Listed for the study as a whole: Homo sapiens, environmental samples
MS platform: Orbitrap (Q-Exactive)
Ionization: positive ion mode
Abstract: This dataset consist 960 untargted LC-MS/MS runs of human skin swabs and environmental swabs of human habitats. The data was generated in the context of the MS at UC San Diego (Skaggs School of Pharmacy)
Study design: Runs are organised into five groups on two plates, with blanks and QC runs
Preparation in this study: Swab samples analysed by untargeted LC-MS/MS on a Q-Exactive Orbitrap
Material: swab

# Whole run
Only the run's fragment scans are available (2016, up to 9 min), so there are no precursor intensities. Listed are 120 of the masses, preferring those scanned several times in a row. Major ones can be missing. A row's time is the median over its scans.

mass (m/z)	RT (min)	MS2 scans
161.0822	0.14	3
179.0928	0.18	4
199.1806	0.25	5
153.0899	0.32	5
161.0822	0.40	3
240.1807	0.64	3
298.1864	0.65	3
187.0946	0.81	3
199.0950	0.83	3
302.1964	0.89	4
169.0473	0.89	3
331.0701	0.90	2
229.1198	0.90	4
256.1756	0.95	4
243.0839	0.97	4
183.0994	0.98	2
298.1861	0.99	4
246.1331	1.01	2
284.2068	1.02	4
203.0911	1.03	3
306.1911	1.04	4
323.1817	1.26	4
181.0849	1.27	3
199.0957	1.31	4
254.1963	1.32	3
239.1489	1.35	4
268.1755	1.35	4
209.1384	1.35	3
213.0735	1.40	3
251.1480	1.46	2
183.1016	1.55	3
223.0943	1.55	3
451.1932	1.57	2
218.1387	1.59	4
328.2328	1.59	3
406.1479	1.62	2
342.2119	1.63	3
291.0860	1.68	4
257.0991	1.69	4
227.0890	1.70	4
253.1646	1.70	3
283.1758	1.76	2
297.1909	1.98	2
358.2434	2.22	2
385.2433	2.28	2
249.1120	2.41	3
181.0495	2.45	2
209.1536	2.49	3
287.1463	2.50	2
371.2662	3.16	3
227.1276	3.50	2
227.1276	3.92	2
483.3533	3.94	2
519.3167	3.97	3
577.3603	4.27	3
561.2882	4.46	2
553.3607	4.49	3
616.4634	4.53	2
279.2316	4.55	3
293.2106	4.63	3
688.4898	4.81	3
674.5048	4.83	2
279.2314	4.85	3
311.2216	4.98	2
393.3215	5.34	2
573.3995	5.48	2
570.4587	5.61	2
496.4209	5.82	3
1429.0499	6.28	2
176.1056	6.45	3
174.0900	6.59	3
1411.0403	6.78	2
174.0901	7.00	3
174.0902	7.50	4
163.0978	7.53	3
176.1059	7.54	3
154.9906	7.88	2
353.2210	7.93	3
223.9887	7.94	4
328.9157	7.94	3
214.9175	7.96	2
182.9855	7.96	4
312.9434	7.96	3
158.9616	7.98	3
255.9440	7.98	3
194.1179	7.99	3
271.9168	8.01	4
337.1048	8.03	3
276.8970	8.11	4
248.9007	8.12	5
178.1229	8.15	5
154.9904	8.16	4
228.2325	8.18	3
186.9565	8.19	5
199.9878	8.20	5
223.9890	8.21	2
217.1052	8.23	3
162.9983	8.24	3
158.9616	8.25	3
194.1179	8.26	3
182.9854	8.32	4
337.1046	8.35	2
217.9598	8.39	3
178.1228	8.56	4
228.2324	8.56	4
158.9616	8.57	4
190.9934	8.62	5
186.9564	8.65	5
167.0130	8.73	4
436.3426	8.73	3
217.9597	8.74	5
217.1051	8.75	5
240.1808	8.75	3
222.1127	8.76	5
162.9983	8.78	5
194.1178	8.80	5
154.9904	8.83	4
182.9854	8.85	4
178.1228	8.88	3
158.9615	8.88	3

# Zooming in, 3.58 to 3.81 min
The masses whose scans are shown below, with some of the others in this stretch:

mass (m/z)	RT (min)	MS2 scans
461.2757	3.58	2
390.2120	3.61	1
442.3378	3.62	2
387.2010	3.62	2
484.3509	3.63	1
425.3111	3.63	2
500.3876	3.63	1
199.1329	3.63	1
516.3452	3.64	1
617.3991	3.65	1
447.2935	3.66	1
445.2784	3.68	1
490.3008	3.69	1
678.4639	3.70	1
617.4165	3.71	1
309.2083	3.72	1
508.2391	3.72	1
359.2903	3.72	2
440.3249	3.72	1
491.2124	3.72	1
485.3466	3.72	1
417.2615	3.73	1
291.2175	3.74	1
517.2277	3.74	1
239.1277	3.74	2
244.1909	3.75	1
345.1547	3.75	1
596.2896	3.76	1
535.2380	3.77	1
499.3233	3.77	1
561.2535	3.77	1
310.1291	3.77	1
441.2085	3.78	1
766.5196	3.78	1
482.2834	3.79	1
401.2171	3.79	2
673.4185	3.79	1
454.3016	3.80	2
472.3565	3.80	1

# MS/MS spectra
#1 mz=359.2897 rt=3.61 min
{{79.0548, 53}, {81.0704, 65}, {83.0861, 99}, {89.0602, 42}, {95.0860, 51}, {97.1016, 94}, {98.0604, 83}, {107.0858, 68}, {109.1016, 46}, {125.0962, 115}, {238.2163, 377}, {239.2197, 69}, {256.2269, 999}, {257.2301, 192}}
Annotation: Low-mass fragments fit 125.0962 C8H13O+, 107.0858 C8H11+, 98.0604 C5H8NO+, 97.1016 C7H13+, 95.0860 C7H11+, 83.0861 C6H11+, 81.0704 C6H9+, 79.0548 C6H7+. Ranked ion formulas (unconfirmed): C19H39N2O4+, score 0.37.

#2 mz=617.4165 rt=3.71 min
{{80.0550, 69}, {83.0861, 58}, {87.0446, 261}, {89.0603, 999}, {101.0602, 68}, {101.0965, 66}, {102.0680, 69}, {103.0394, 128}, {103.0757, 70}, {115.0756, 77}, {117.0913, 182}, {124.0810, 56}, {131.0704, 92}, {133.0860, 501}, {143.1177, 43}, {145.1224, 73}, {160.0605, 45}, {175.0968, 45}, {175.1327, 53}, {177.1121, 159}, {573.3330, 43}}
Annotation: Low-mass fragments fit 117.0913 C6H13O2+, 115.0756 C6H11O2+, 103.0757 C5H11O2+, 103.0394 C4H7O3+, 101.0965 C6H13O+, 101.0602 C5H9O2+, 89.0603 C4H9O2+, 87.0446 C4H7O2+, 83.0861 C6H11+. Commonly read as 89.0603 (polyethylene glycol unit), though other structures fit. Ranked ion formulas (unconfirmed): C35H57N2O7+, score 0.50.

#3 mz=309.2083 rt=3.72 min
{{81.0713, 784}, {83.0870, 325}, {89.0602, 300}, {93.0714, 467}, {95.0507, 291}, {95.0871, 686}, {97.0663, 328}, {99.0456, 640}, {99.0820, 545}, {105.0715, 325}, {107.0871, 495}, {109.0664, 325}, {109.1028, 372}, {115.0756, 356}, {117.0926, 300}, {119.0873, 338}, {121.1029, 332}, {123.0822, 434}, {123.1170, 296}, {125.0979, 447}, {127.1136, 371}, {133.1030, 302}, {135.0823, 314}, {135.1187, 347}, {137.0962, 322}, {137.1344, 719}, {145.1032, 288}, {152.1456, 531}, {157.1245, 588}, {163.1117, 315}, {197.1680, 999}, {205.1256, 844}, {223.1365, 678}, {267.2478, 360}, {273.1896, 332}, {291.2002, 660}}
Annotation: Low-mass fragments fit 123.1170 C9H15+, 115.0756 C6H11O2+, 89.0602 C4H9O2+. Commonly read as 89.0602 (polyethylene glycol unit), though other structures fit.

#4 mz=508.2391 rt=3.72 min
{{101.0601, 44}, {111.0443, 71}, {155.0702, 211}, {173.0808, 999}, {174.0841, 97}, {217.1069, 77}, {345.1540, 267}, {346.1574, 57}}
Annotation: C22H38NO12+; most likely C22H34O12 as [M+NH4]+. No structure assigned. Likely class: Carboxylic acids and derivatives.
Peak formulas, by exact mass:
- 345.1540 = C16H25O8+
- 217.1069 = C10H17O5+
- 173.0808 = C8H13O4+
- 155.0702 = C8H11O3+
- 111.0443 = C6H7O2+
- 101.0601 = C5H9O2+
Chance of each structure for C22H34O12 [M+NH4]+:
- O=C(O)CCCCC(=O)OCCOC(=O)CCCCC(=O)OCCOC(=O)CCCCC(=O)O (in silico) (0.19)
- bis[2-[2-(4-oxobutanoyloxy)ethoxy]ethyl] hexanedioate, O=CCCC(=O)OCCOCCOC(=O)CCCCC(=O)OCCOCCOC(=O)CCC=O (0.03)
- none of these (0.78)

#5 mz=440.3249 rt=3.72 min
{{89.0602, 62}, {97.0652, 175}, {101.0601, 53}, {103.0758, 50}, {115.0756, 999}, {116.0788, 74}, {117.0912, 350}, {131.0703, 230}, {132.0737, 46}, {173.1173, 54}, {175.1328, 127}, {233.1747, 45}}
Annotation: Low-mass fragments fit 117.0912 C6H13O2+, 115.0756 C6H11O2+, 103.0758 C5H11O2+, 101.0601 C5H9O2+, 97.0652 C6H9O+, 89.0602 C4H9O2+.

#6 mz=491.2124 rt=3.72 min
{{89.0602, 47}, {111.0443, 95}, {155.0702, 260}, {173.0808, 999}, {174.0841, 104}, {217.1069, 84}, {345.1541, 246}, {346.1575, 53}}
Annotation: Elutes with scan 4, and the two masses fit one molecule, C22H34O12, as [M+NH4]+ there and [M+H]+ here. That would make the ion C22H35O12+.
Peak formulas, by exact mass:
- 345.1541 = C16H25O8+
- 217.1069 = C10H17O5+
- 173.0808 = C8H13O4+
- 155.0702 = C8H11O3+
- 111.0443 = C6H7O2+
- 89.0602 = C4H9O2+
Chance of each structure for C22H34O12 [M+H]+:
- O=C(O)CCCCC(=O)OCCOC(=O)CCCCC(=O)OCCOC(=O)CCCCC(=O)O (in silico) (0.19)
- none of these (0.81)

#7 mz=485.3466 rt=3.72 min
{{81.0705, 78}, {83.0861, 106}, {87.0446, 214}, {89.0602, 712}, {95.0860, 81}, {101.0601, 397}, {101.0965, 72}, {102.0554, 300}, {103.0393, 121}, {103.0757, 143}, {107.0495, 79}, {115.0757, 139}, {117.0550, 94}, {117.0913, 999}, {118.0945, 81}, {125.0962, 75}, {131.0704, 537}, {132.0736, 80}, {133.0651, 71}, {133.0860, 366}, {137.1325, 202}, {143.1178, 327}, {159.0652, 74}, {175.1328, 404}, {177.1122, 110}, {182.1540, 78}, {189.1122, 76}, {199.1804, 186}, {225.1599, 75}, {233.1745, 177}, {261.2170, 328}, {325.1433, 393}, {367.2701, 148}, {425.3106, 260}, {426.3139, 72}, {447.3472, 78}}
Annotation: Low-mass fragments fit 137.1325 C10H17+, 125.0962 C8H13O+, 117.0913 C6H13O2+, 117.0550 C5H9O3+, 115.0757 C6H11O2+, 107.0495 C7H7O+, 103.0757 C5H11O2+, 103.0393 C4H7O3+, 102.0554 C4H8NO2+, 101.0965 C6H13O+, 101.0601 C5H9O2+, 95.0860 C7H11+, 89.0602 C4H9O2+, 87.0446 C4H7O2+, 83.0861 C6H11+, 81.0705 C6H9+. Commonly read as 89.0602 (polyethylene glycol unit), though other structures fit.

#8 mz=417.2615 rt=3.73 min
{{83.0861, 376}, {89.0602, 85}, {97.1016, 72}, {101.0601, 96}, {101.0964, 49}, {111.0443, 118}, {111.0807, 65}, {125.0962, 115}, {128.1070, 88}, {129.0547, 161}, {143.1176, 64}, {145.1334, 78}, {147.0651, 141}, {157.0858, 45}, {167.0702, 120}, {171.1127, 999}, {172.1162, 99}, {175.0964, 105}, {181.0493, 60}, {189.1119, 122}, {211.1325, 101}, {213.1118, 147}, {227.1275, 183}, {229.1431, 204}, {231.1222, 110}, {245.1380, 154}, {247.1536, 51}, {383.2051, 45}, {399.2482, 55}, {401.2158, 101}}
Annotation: C23H38NaO5+; most likely C23H38O5 as [M+Na]+. No structure assigned. Another ion of the same compound would help confirm this.
Peak formulas, by exact mass:
- 247.1536 = C12H23O5+
- 245.1380 = C12H21O5+
- 231.1222 = C11H19O5+
- 229.1431 = C12H21O4+
- 227.1275 = C12H19O4+
- 213.1118 = C11H17O4+
- 211.1325 = C12H19O3+
- 189.1119 = C9H17O4+
- 181.0493 = C9H9O4+
- 175.0964 = C8H15O4+
- 167.0702 = C9H11O3+
- 157.0858 = C8H13O3+
- 147.0651 = C6H11O4+
- 129.0547 = C6H9O3+
- 125.0962 = C8H13O+
- 111.0807 = C7H11O+
- 111.0443 = C6H7O2+
- 101.0964 = C6H13O+
- 101.0601 = C5H9O2+
- 97.1016 = C7H13+
- 83.0861 = C6H11+

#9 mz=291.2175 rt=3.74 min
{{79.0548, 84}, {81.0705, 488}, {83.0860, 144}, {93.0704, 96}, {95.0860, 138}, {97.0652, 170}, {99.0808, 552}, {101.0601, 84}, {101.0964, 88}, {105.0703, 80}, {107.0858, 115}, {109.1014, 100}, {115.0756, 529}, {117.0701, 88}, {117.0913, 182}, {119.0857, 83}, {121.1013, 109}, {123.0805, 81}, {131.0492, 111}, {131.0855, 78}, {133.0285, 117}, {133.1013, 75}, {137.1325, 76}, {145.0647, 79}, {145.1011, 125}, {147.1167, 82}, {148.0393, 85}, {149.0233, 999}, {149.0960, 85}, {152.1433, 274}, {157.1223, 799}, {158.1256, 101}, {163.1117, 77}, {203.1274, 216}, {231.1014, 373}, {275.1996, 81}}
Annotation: C15H31O5+; most likely C15H30O5 as [M+H]+. No structure assigned. This scan alone may not settle the call.
Peak formulas, by exact mass:
- 203.1274 = C10H19O4+ (loss of C5H12O)
- 157.1223 = C9H17O2+
- 149.0960 = C10H13O+
- 147.1167 = C11H15+
- 145.1011 = C11H13+
- 137.1325 = C10H17+
- 131.0855 = C10H11+
- 123.0805 = C8H11O+
- 121.1013 = C9H13+
- 119.0857 = C9H11+
- 117.0913 = C6H13O2+
- 117.0701 = C9H9+
- 115.0756 = C6H11O2+
- 109.1014 = C8H13+
- 107.0858 = C8H11+
- 105.0703 = C8H9+
- 101.0964 = C6H13O+
- 101.0601 = C5H9O2+
- 99.0808 = C6H11O+
- 97.0652 = C6H9O+
- 95.0860 = C7H11+
- 93.0704 = C7H9+
- 83.0860 = C6H11+
- 81.0705 = C6H9+
- 79.0548 = C6H7+

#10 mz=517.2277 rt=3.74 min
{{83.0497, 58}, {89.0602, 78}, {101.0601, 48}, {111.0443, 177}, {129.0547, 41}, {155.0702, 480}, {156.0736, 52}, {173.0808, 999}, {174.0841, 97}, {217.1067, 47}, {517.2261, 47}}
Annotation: C24H37O12+; most likely C24H36O12 as [M+H]+. No structure assigned. Likely class: Carboxylic acids and derivatives.
Peak formulas, by exact mass:
- 517.2261 = C24H37O12+ (precursor)
- 217.1067 = C10H17O5+
- 173.0808 = C8H13O4+
- 155.0702 = C8H11O3+
- 129.0547 = C6H9O3+
- 111.0443 = C6H7O2+
- 101.0601 = C5H9O2+
- 89.0602 = C4H9O2+
- 83.0497 = C5H7O+
Chance of each structure for C24H36O12 [M+H]+:
- O=C1CCCCC(=O)OCCOC(=O)CCCCC(=O)OCCOC(=O)CCCCC(=O)OCCO1 (in silico) (0.20)
- none of these (0.80)

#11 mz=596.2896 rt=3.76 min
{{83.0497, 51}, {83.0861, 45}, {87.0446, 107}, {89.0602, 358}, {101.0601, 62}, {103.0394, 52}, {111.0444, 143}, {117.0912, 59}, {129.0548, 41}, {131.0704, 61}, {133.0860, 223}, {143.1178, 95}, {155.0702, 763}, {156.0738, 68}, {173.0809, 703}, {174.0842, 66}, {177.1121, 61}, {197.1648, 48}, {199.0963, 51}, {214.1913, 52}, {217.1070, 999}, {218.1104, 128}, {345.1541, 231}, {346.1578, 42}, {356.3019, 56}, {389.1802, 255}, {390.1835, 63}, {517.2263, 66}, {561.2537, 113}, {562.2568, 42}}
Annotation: C26H46NO14+; most likely C26H42O14 as [M+NH4]+. No structure assigned. Likely class: Carboxylic acids and derivatives.
Peak formulas, by exact mass:
- 561.2537 = C26H41O13+ (loss of H2O + NH3)
- 389.1802 = C18H29O9+
- 345.1541 = C16H25O8+
- 217.1070 = C10H17O5+
- 199.0963 = C10H15O4+
- 173.0809 = C8H13O4+
- 155.0702 = C8H11O3+
- 129.0548 = C6H9O3+
- 117.0912 = C6H13O2+
- 111.0444 = C6H7O2+
- 103.0394 = C4H7O3+
- 101.0601 = C5H9O2+
- 89.0602 = C4H9O2+
- 87.0446 = C4H7O2+
- 83.0861 = C6H11+
- 83.0497 = C5H7O+
Chance of each structure for C26H42O14 [M+NH4]+:
- O=C(O)CCCCC(=O)OCCOCCOC(=O)CCCCC(=O)OCCOCCOC(=O)CCCCC(=O)O (in silico) (0.19)
- none of these (0.81)

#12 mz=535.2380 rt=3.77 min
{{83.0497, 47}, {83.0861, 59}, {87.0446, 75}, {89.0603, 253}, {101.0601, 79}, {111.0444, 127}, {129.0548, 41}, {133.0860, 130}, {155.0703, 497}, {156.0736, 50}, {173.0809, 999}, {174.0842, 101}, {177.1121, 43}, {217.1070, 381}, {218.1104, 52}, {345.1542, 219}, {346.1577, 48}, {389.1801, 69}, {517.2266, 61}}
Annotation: C24H39O13+; most likely C24H38O13 as [M+H]+. No structure assigned. Likely class: Carboxylic acids and derivatives.
Peak formulas, by exact mass:
- 389.1801 = C18H29O9+
- 345.1542 = C16H25O8+
- 217.1070 = C10H17O5+
- 173.0809 = C8H13O4+
- 155.0703 = C8H11O3+
- 129.0548 = C6H9O3+
- 111.0444 = C6H7O2+
- 101.0601 = C5H9O2+
- 89.0603 = C4H9O2+
- 87.0446 = C4H7O2+
- 83.0861 = C6H11+
- 83.0497 = C5H7O+
Chance of each structure for C24H38O13 [M+H]+:
- O=C(O)CCCCC(=O)OCCOCCOC(=O)CCCCC(=O)OCCOC(=O)CCCCC(=O)O (in silico) (0.10)
- none of these (0.90)

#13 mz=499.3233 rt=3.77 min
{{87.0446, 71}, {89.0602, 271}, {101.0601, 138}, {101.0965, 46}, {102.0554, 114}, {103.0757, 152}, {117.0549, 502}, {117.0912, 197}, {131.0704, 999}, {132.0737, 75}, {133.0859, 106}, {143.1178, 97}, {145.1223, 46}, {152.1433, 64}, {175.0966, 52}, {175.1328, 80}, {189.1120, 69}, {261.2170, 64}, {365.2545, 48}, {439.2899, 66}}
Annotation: Low-mass fragments fit 152.1433 C10H18N+, 117.0912 C6H13O2+, 117.0549 C5H9O3+, 103.0757 C5H11O2+, 102.0554 C4H8NO2+, 101.0601 C5H9O2+, 89.0602 C4H9O2+, 87.0446 C4H7O2+. Commonly read as 89.0602 (polyethylene glycol unit), though other structures fit.

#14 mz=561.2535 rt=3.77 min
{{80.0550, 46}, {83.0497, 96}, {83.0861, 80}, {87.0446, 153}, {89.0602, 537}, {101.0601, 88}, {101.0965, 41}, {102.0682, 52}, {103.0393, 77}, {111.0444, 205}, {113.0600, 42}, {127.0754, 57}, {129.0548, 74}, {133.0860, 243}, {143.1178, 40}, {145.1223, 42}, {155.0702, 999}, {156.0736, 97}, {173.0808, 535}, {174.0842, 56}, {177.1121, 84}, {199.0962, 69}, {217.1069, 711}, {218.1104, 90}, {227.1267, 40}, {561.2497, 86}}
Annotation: Elutes with scan 11, and the two masses fit one molecule, C26H42O14, as [M+NH4]+ there and [M+H-H2O]+ here. The ion is then C26H41O13+.
Peak formulas, by exact mass:
- 561.2497 = C26H41O13+ (precursor)
- 217.1069 = C10H17O5+
- 199.0962 = C10H15O4+
- 173.0808 = C8H13O4+
- 155.0702 = C8H11O3+
- 145.1223 = C8H17O2+
- 129.0548 = C6H9O3+
- 127.0754 = C7H11O2+
- 113.0600 = C6H9O2+
- 111.0444 = C6H7O2+
- 103.0393 = C4H7O3+
- 101.0965 = C6H13O+
- 101.0601 = C5H9O2+
- 89.0602 = C4H9O2+
- 87.0446 = C4H7O2+
- 83.0861 = C6H11+
- 83.0497 = C5H7O+

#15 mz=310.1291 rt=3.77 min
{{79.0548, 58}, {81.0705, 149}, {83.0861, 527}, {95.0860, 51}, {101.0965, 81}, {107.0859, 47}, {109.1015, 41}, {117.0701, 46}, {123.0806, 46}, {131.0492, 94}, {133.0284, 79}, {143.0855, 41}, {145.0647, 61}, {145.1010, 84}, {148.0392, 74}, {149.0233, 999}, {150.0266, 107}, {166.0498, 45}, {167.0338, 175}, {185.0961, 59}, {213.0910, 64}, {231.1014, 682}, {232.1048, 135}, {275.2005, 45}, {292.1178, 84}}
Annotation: Best ion formula, uncertain: C15H20NO6+. The call may need more than this one scan.
Peak formulas, by exact mass:
- 292.1178 = C15H18NO5+ (loss of H2O)
- 231.1014 = C14H15O3+ (loss of CH5NO3)
- 213.0910 = C14H13O2+
- 185.0961 = C13H13O+
- 167.0338 = C8H7O4+
- 166.0498 = C8H8NO3+
- 149.0233 = C8H5O3+
- 148.0392 = C8H6NO2+
- 145.1010 = C11H13+
- 145.0647 = C10H9O+
- 143.0855 = C11H11+
- 133.0284 = C8H5O2+
- 131.0492 = C9H7O+
- 123.0806 = C8H11O+
- 117.0701 = C9H9+
- 109.1015 = C8H13+
- 107.0859 = C8H11+
- 101.0965 = C6H13O+
- 95.0860 = C7H11+
- 83.0861 = C6H11+
- 81.0705 = C6H9+
- 79.0548 = C6H7+

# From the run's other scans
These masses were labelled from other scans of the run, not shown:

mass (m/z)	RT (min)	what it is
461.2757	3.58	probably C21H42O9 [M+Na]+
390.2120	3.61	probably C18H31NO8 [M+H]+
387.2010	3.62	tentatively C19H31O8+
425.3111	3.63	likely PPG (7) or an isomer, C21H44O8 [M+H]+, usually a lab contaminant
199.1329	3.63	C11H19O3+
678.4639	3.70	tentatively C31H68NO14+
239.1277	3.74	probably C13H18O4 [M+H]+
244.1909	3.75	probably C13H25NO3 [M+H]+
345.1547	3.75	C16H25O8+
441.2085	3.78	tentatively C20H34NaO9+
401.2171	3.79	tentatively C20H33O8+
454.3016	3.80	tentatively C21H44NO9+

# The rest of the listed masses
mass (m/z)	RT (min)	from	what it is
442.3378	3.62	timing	probably [M+NH4]+ of the molecule that gives 425.3111 (likely PPG (7) or an isomer), usually a lab contaminant
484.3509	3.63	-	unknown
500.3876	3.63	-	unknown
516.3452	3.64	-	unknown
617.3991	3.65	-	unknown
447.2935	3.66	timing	probably [M+Na]+ of the molecule that gives 425.3111 (likely PPG (7) or an isomer), usually a lab contaminant
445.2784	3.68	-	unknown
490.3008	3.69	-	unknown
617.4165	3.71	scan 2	unknown
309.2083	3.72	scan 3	unknown
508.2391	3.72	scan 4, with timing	probably [M+NH4]+ of the molecule that gives 491.2124 (C22H34O12)
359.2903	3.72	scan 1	unknown
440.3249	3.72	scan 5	unknown
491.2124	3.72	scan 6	probably C22H34O12 [M+H]+
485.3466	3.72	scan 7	unknown
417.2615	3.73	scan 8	probably C23H38O5 [M+Na]+
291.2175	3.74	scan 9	probably C15H30O5 [M+H]+
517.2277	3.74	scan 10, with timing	probably [M+H-H2O]+ of the molecule that gives 535.2380 (C24H38O13)
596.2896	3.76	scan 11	probably C26H42O14 [M+NH4]+
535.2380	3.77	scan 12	probably C24H38O13 [M+H]+
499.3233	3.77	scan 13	unknown
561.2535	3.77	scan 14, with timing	probably [M+H-H2O]+ of the molecule that gives 596.2896 (C26H42O14)
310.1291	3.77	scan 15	tentatively C15H20NO6+
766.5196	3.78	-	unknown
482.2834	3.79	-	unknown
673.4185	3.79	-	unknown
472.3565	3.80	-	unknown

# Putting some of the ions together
- At 3.63 min, 3 masses probably come from one molecule, likely PPG (7) or an isomer (C21H44O8), usually a lab contaminant: 425.3111 [M+H]+, 447.2935 [M+Na]+ and 442.3378 [M+NH4]+.
- At 3.72 min, 2 masses probably come from one molecule, C22H34O12: 491.2124 [M+H]+ and 508.2391 [M+NH4]+.
- At 3.76 min, 2 masses probably come from one molecule, C26H42O14: 596.2896 [M+NH4]+ and 561.2535 [M+H-H2O]+.
- At 3.77 min, 2 masses probably come from one molecule, C24H38O13: 535.2380 [M+H]+ and 517.2277 [M+H-H2O]+.